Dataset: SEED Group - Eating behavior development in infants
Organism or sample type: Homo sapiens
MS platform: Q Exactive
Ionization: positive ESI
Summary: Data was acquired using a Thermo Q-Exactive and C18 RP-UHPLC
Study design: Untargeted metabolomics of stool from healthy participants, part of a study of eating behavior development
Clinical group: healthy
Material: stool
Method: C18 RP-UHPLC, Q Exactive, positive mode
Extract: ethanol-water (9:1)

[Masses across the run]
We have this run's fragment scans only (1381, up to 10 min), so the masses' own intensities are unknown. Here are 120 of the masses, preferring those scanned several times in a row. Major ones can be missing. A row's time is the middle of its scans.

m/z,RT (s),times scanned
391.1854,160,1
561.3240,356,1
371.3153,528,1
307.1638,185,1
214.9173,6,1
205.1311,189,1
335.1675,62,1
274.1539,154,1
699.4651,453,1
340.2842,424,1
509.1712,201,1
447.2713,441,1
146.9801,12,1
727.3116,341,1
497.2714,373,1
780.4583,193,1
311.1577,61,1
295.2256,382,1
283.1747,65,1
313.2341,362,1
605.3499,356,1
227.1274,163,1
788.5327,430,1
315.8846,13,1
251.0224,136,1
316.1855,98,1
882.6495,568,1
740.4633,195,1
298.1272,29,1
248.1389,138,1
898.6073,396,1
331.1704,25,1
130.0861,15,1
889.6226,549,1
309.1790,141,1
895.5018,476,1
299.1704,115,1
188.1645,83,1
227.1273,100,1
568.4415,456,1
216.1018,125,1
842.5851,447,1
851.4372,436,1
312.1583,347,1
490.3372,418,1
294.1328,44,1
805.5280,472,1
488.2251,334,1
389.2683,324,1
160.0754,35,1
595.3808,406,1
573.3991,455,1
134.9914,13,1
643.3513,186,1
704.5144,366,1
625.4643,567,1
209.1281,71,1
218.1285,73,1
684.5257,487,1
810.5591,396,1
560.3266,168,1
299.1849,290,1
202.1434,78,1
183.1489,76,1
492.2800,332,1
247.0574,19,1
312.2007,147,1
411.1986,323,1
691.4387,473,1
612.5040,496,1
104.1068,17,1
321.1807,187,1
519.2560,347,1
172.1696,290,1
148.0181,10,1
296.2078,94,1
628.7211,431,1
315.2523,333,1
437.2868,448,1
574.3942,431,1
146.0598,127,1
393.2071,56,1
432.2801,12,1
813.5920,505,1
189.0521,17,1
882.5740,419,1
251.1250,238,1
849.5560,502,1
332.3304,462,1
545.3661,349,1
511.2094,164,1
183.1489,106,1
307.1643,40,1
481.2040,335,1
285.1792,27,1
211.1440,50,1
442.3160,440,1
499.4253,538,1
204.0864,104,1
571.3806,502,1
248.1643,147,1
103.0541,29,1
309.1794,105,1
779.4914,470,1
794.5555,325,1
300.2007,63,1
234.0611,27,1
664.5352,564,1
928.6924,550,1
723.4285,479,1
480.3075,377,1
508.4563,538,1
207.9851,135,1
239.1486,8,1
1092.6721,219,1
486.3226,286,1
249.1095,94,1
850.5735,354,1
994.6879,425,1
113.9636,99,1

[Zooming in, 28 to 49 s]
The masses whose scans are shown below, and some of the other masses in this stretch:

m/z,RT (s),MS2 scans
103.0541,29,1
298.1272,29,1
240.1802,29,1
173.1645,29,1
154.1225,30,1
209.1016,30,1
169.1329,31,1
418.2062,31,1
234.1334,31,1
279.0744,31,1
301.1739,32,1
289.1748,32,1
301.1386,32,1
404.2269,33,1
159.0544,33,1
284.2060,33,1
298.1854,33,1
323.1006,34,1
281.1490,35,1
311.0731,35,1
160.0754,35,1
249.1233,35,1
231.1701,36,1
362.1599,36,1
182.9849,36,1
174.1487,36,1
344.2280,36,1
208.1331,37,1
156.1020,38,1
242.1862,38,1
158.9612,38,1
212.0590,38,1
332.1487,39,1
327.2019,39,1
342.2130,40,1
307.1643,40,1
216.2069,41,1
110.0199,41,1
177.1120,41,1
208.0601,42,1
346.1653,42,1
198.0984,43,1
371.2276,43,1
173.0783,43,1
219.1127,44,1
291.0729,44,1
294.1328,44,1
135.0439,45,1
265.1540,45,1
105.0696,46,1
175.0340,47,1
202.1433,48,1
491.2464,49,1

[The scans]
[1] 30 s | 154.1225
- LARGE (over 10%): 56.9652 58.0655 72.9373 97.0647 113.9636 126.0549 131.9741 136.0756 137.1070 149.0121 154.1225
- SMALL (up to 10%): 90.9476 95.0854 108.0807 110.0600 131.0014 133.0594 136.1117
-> The ion is C9H16NO+.

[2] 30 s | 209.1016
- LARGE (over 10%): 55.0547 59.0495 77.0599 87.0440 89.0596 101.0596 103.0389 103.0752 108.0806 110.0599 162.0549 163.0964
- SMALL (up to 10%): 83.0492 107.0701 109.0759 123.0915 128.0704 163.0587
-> The ion is C8H17O6+. Confidence 0.97.
Peaks: 163.0964: C7H15O4+ | 107.0701: C4H11O3+ | 103.0752: C5H11O2+ | 103.0389: C4H7O3+ | 101.0596: C5H9O2+ | 89.0596: C4H9O2+ | 87.0440: C4H7O2+ | 83.0492: C5H7O+ | 77.0599: C3H9O2+ | 59.0495: C3H7O+ | 55.0547: C4H7+

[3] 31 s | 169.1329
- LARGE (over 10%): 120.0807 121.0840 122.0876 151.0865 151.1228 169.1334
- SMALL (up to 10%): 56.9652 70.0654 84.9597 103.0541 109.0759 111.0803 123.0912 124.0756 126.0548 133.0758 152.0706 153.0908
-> Ion C9H17N2O+, likely [M+H]+ of C9H16N2O; structure open.

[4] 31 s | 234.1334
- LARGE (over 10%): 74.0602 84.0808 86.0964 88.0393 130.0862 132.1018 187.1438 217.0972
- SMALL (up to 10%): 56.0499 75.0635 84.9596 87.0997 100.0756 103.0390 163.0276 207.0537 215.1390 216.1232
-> Ion C10H20NO5+, likely [M+H]+ of C10H19NO5; structure open. Confidence 0.98.
Peaks: 216.1232: C10H18NO4+ | 132.1018: C6H14NO2+ | 130.0862: C6H12NO2+ | 103.0390: C4H7O3+ | 100.0756: C5H10NO+ | 88.0393: C3H6NO2+ | 86.0964: C5H12N+ | 84.0808: C5H10N+ | 74.0602: C3H8NO+ | 56.0499: C3H6N+

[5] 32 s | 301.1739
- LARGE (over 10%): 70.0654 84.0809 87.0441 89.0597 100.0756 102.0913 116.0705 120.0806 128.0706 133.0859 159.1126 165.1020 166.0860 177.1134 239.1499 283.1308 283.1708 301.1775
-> Fragments with one fitting formula: 165.1020 C9H13N2O+, 159.1126 C7H15N2O2+, 128.0706 C6H10NO2+, 120.0806 C8H10N+, 116.0705 C5H10NO2+, 102.0913 C5H12NO+, 100.0756 C5H10NO+, 89.0597 C4H9O2+, 87.0441 C4H7O2+, 84.0809 C5H10N+, 70.0654 C4H8N+. Often a marker: 120.0806 (phenylalanine immonium), 89.0597 (polyethylene glycol unit), 84.0809 (lysine or pipecolate immonium); isomers are possible.

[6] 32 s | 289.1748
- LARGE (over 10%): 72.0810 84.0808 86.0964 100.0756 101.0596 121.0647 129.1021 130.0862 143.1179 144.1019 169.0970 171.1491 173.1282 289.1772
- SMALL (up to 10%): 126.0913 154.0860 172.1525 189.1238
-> Best ion formula, uncertain: C13H25N2O5+. Confidence 0.59.
Ranked candidates for C13H24N2O5 [M+H]+: 5% CC(=O)NCCCCC(NC(=O)OC(C)(C)C)C(=O)O | 4% CC(=O)NC(CCCCNC(=O)OC(C)(C)C)C(=O)O | 4% CCC(O)CC(=O)NC(C)C(=O)NC(C(=O)O)C(C)C (in silico) | 87% not listed
Peaks: 289.1772: C13H25N2O5+ (precursor) | 189.1238: C8H17N2O3+ | 173.1282: C8H17N2O2+ | 171.1491: C9H19N2O+ | 169.0970: C8H13N2O2+ | 154.0860: C8H12NO2+ | 144.1019: C7H14NO2+ | 143.1179: C7H15N2O+ | 130.0862: C6H12NO2+ | 129.1021: C6H13N2O+ | 126.0913: C7H12NO+ | 121.0647: C8H9O+ | 101.0596: C5H9O2+ | 100.0756: C5H10NO+ | 86.0964: C5H12N+ | 84.0808: C5H10N+ | 72.0810: C4H10N+

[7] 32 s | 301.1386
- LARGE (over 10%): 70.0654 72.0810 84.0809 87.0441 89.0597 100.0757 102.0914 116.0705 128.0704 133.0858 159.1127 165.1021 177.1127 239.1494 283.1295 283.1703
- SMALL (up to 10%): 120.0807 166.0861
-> Ion C13H21N2O6+, likely [M+H]+ of C13H20N2O6; structure open. Confidence 0.74.
Peaks: 283.1295: C13H19N2O5+ | 177.1127: C8H17O4+ | 166.0861: C9H12NO2+ | 165.1021: C9H13N2O+ | 159.1127: C7H15N2O2+ | 128.0704: C6H10NO2+ | 120.0807: C8H10N+ | 116.0705: C5H10NO2+ | 102.0914: C5H12NO+ | 100.0757: C5H10NO+ | 89.0597: C4H9O2+ | 87.0441: C4H7O2+ | 84.0809: C5H10N+ | 72.0810: C4H10N+ | 70.0654: C4H8N+

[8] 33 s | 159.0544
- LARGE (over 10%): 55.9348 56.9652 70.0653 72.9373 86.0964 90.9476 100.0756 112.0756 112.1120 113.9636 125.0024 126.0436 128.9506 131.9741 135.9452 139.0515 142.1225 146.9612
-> Unknown.

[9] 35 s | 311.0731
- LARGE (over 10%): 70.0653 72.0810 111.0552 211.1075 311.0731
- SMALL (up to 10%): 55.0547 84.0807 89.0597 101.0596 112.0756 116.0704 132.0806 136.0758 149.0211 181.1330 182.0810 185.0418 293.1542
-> Precursor loses C6H10O5 to 149.0211. Fragments with one fitting formula: 132.0806 C9H10N+, 116.0704 C5H10NO2+, 111.0552 C5H7N2O+, 101.0596 C5H9O2+, 89.0597 C4H9O2+, 84.0807 C5H10N+, 72.0810 C4H10N+, 70.0653 C4H8N+, 55.0547 C4H7+. Often a marker: 89.0597 (polyethylene glycol unit), 84.0807 (lysine or pipecolate immonium), 70.0653 (proline immonium); isomers are possible. Candidate ion formulas, none certain: C10H19N2O5S2+, score 0.12.

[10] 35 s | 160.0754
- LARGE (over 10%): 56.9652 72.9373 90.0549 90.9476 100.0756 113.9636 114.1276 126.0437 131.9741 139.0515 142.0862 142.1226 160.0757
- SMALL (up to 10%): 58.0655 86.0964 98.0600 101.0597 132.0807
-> The ion is C10H10NO+. This scan alone may not settle the call. Some main peaks are unassigned, so the spectrum may be mixed.

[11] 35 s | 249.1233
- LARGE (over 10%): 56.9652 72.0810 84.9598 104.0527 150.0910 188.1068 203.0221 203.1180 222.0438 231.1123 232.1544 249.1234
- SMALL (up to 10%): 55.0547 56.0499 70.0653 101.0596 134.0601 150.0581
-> Best ion formula, uncertain: C13H17N2O3+. Confidence 0.81.
Peaks: 249.1234: C13H17N2O3+ (precursor) | 231.1123: C13H15N2O2+ | 203.1180: C12H15N2O+ | 188.1068: C12H14NO+ | 150.0910: C9H12NO+ | 134.0601: C8H8NO+ | 101.0596: C5H9O2+ | 72.0810: C4H10N+ | 70.0653: C4H8N+ | 56.0499: C3H6N+ | 55.0547: C4H7+

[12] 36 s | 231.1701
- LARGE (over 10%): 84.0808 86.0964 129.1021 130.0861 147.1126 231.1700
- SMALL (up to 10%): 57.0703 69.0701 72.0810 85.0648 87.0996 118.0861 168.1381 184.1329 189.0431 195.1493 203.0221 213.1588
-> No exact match. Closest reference: Lysyl-Isoleucine, CCC(C)C(NC(=O)C(N)CCCCN)C(=O)O ([M+H]+ 260.1969), shifted by -29.0265 (-CH3N). So [M+H]+ of C11H22N2O3. The formula is firmer than the structure.
Peaks: 231.1700: C11H23N2O3+ (precursor) | 213.1588: C11H21N2O2+ | 168.1381: C10H18NO+ | 147.1126: C6H15N2O2+ | 130.0861: C6H12NO2+ | 129.1021: C6H13N2O+ | 118.0861: C5H12NO2+ | 86.0964: C5H12N+ | 84.0808: C5H10N+ | 72.0810: C4H10N+ | 69.0701: C5H9+ | 57.0703: C4H9+

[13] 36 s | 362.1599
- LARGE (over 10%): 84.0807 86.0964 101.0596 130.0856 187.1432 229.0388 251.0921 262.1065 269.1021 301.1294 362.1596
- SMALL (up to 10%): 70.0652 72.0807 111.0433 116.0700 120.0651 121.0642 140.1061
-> Best ion formula, uncertain: C19H24NO6+. Confidence 0.57.
Ranked candidates for C19H23NO6 [M+H]+: 19% CCN(CC)C(=O)COc1ccc2c(C)c(CC(=O)OC)c(=O)oc2c1 | 81% not listed
Peaks: 362.1596: C19H24NO6+ (precursor) | 301.1294: C17H19NO4+• | 269.1021: C13H17O6+ | 262.1065: C14H16NO4+ | 251.0921: C13H15O5+ | 140.1061: C8H14NO+ | 130.0856: C6H12NO2+ | 121.0642: C8H9O+ | 120.0651: C4H10NO3+ | 116.0700: C5H10NO2+ | 111.0433: C6H7O2+ | 101.0596: C5H9O2+ | 86.0964: C5H12N+ | 84.0807: C5H10N+ | 72.0807: C4H10N+ | 70.0652: C4H8N+

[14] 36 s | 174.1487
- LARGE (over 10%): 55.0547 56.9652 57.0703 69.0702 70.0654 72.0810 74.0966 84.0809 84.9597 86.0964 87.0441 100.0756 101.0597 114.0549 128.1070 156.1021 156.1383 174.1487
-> Ion C9H20NO2+, likely [M+H]+ of C9H19NO2; structure open. Confidence 0.88.
Peaks: 174.1487: C9H20NO2+ (precursor) | 156.1383: C9H18NO+ | 128.1070: C7H14NO+ | 101.0597: C5H9O2+ | 100.0756: C5H10NO+ | 87.0441: C4H7O2+ | 86.0964: C5H12N+ | 84.0809: C5H10N+ | 74.0966: C4H12N+ | 72.0810: C4H10N+ | 70.0654: C4H8N+ | 69.0702: C5H9+ | 57.0703: C4H9+ | 55.0547: C4H7+

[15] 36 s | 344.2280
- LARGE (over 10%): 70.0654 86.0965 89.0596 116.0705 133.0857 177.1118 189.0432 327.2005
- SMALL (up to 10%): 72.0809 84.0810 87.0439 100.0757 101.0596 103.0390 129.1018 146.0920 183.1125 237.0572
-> The ion is C14H34NO8+. Confidence 1.00.
Peaks: 327.2005: C14H31O8+ | 177.1118: C8H17O4+ | 103.0390: C4H7O3+ | 101.0596: C5H9O2+ | 89.0596: C4H9O2+ | 87.0439: C4H7O2+

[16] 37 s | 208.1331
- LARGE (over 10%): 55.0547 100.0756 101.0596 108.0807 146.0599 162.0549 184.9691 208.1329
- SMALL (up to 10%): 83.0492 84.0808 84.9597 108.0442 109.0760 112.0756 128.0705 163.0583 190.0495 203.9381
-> Best ion formula, uncertain: C12H18NO2+. Confidence 0.69.
Peaks: 208.1329: C12H18NO2+ (precursor) | 146.0599: C9H8NO+ | 128.0705: C6H10NO2+ | 112.0756: C6H10NO+ | 108.0807: C7H10N+ | 108.0442: C6H6NO+ | 101.0596: C5H9O2+ | 100.0756: C5H10NO+ | 84.0808: C5H10N+ | 83.0492: C5H7O+ | 55.0547: C4H7+

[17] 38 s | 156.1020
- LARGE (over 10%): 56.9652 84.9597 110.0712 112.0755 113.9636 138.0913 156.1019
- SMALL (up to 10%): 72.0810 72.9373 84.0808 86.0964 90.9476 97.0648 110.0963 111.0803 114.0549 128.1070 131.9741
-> The ion is C8H14NO2+. Confidence 0.99.
Peaks: 156.1019: C8H14NO2+ (precursor) | 138.0913: C8H12NO+ | 128.1070: C7H14NO+ | 114.0549: C5H8NO2+ | 112.0755: C6H10NO+ | 111.0803: C7H11O+ | 110.0963: C7H12N+ | 97.0648: C6H9O+ | 86.0964: C5H12N+ | 84.0808: C5H10N+ | 72.0810: C4H10N+

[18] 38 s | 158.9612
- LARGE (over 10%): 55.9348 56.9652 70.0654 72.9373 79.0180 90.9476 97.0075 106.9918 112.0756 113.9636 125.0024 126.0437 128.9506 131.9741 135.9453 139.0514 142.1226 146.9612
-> Reads as iron adduct ion (FeC3H5NO3+). Confidence 0.96.

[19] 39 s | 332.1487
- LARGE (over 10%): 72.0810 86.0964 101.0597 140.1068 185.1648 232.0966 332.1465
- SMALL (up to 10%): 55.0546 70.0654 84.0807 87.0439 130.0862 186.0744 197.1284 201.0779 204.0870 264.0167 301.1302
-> Candidate ion formulas, none certain: C18H22NO5+, score 0.75. Under C18H22NO5+: assigned ions: 232.0966 C13H14NO3+, 204.0870 C8H14NO5+, 140.1068 C8H14NO+, 130.0862 C6H12NO2+, 101.0597 C5H9O2+, 87.0439 C4H7O2+, 86.0964 C5H12N+, 84.0807 C5H10N+, 72.0810 C4H10N+, 70.0654 C4H8N+, 55.0546 C4H7+.

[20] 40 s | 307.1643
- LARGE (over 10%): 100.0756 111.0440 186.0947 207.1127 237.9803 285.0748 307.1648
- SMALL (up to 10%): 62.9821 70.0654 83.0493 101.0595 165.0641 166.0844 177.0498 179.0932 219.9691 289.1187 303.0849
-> Best ion formula, uncertain: C16H23N2O4+. Confidence 0.57.
Peaks: 307.1648: C16H23N2O4+ (precursor) | 207.1127: C11H15N2O2+ | 179.0932: C10H13NO2+• | 111.0440: C6H7O2+ | 101.0595: C5H9O2+ | 100.0756: C5H10NO+ | 83.0493: C5H7O+ | 70.0654: C4H8N+

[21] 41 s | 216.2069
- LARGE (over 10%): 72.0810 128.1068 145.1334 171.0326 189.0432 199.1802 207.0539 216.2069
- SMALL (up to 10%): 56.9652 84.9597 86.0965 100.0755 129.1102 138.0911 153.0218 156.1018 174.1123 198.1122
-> Ion C11H26N3O+, likely [M+H]+ of C11H25N3O; structure open. This spectrum alone may not be enough to confirm it. Confidence 0.70.
Ranked candidates for C11H25N3O [M+H]+: 8% CCCC(=O)NCCCNCCCCN (in silico) | 3% N-[3-(4-aminobutylamino)propyl]-2-methylpropanamide, CC(C)C(=O)NCCCNCCCCN (in silico) | 89% not listed
Peaks: 216.2069: C11H26N3O+ (precursor) | 199.1802: C11H23N2O+ | 145.1334: C7H17N2O+ | 128.1068: C7H14NO+ | 72.0810: C4H10N+

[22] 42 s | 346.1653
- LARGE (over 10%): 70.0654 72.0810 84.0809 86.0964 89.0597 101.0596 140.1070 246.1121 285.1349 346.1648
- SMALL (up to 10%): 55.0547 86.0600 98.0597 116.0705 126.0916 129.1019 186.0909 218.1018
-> Candidate ion formulas, none certain: C19H24NO5+, score 0.66. Under C19H24NO5+: fragment formulas: 246.1121 C14H16NO3+, 218.1018 C9H16NO5+, 186.0909 C12H12NO+, 101.0596 C5H9O2+, 55.0547 C4H7+.

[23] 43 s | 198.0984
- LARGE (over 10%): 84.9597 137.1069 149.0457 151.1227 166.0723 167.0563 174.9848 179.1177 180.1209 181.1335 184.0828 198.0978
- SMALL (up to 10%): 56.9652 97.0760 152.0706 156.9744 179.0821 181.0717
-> The ion is C7H12N5O2+. This scan alone may not settle the call.

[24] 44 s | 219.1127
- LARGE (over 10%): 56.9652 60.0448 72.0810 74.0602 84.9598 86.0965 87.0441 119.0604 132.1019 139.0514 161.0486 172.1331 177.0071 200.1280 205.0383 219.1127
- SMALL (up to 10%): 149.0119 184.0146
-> Best ion formula, uncertain: C12H15N2O2+.

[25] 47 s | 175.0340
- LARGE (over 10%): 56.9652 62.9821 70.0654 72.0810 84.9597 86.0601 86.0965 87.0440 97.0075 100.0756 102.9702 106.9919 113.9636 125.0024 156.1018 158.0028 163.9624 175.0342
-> No confident match or formula.

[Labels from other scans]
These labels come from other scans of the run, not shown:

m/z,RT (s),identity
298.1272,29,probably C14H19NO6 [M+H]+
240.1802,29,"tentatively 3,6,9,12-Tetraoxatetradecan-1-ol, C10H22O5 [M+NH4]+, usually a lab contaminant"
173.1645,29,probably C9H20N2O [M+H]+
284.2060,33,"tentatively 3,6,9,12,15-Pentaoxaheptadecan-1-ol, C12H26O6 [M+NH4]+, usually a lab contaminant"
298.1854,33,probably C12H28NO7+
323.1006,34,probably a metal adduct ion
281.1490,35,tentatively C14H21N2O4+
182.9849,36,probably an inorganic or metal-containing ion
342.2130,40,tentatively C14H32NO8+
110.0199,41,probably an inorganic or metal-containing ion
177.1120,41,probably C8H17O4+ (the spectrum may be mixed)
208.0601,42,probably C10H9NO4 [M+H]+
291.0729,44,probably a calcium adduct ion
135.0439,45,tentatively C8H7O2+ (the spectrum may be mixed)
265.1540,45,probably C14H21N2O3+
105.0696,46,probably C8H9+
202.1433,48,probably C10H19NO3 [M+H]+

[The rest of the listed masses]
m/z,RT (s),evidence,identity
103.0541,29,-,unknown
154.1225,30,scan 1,probably C9H16NO+
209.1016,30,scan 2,C8H17O6+
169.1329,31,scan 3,probably C9H16N2O [M+H]+
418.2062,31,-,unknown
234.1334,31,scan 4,probably C10H19NO5 [M+H]+
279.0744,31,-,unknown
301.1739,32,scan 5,unknown
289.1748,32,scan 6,tentatively C13H25N2O5+
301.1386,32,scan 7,probably C13H20N2O6 [M+H]+
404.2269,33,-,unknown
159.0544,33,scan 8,unknown
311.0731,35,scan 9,unknown
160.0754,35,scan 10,probably C10H10NO+ (the spectrum may be mixed)
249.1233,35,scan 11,tentatively C13H17N2O3+
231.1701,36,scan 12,probably C11H22N2O3 [M+H]+
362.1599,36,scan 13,tentatively C19H24NO6+
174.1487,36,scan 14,probably C9H19NO2 [M+H]+
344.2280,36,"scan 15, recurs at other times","C14H34NO8+ (perhaps background, or a peak's tail)"
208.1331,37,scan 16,tentatively C12H18NO2+
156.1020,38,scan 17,C8H14NO2+
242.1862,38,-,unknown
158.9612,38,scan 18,probably an iron adduct ion
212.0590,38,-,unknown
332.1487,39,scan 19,unknown
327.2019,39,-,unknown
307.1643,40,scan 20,tentatively C16H23N2O4+
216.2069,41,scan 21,probably C11H25N3O [M+H]+
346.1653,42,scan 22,unknown
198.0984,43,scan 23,probably C7H12N5O2+
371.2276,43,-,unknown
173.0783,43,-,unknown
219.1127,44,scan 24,tentatively C12H15N2O2+
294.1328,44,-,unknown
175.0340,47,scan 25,unknown
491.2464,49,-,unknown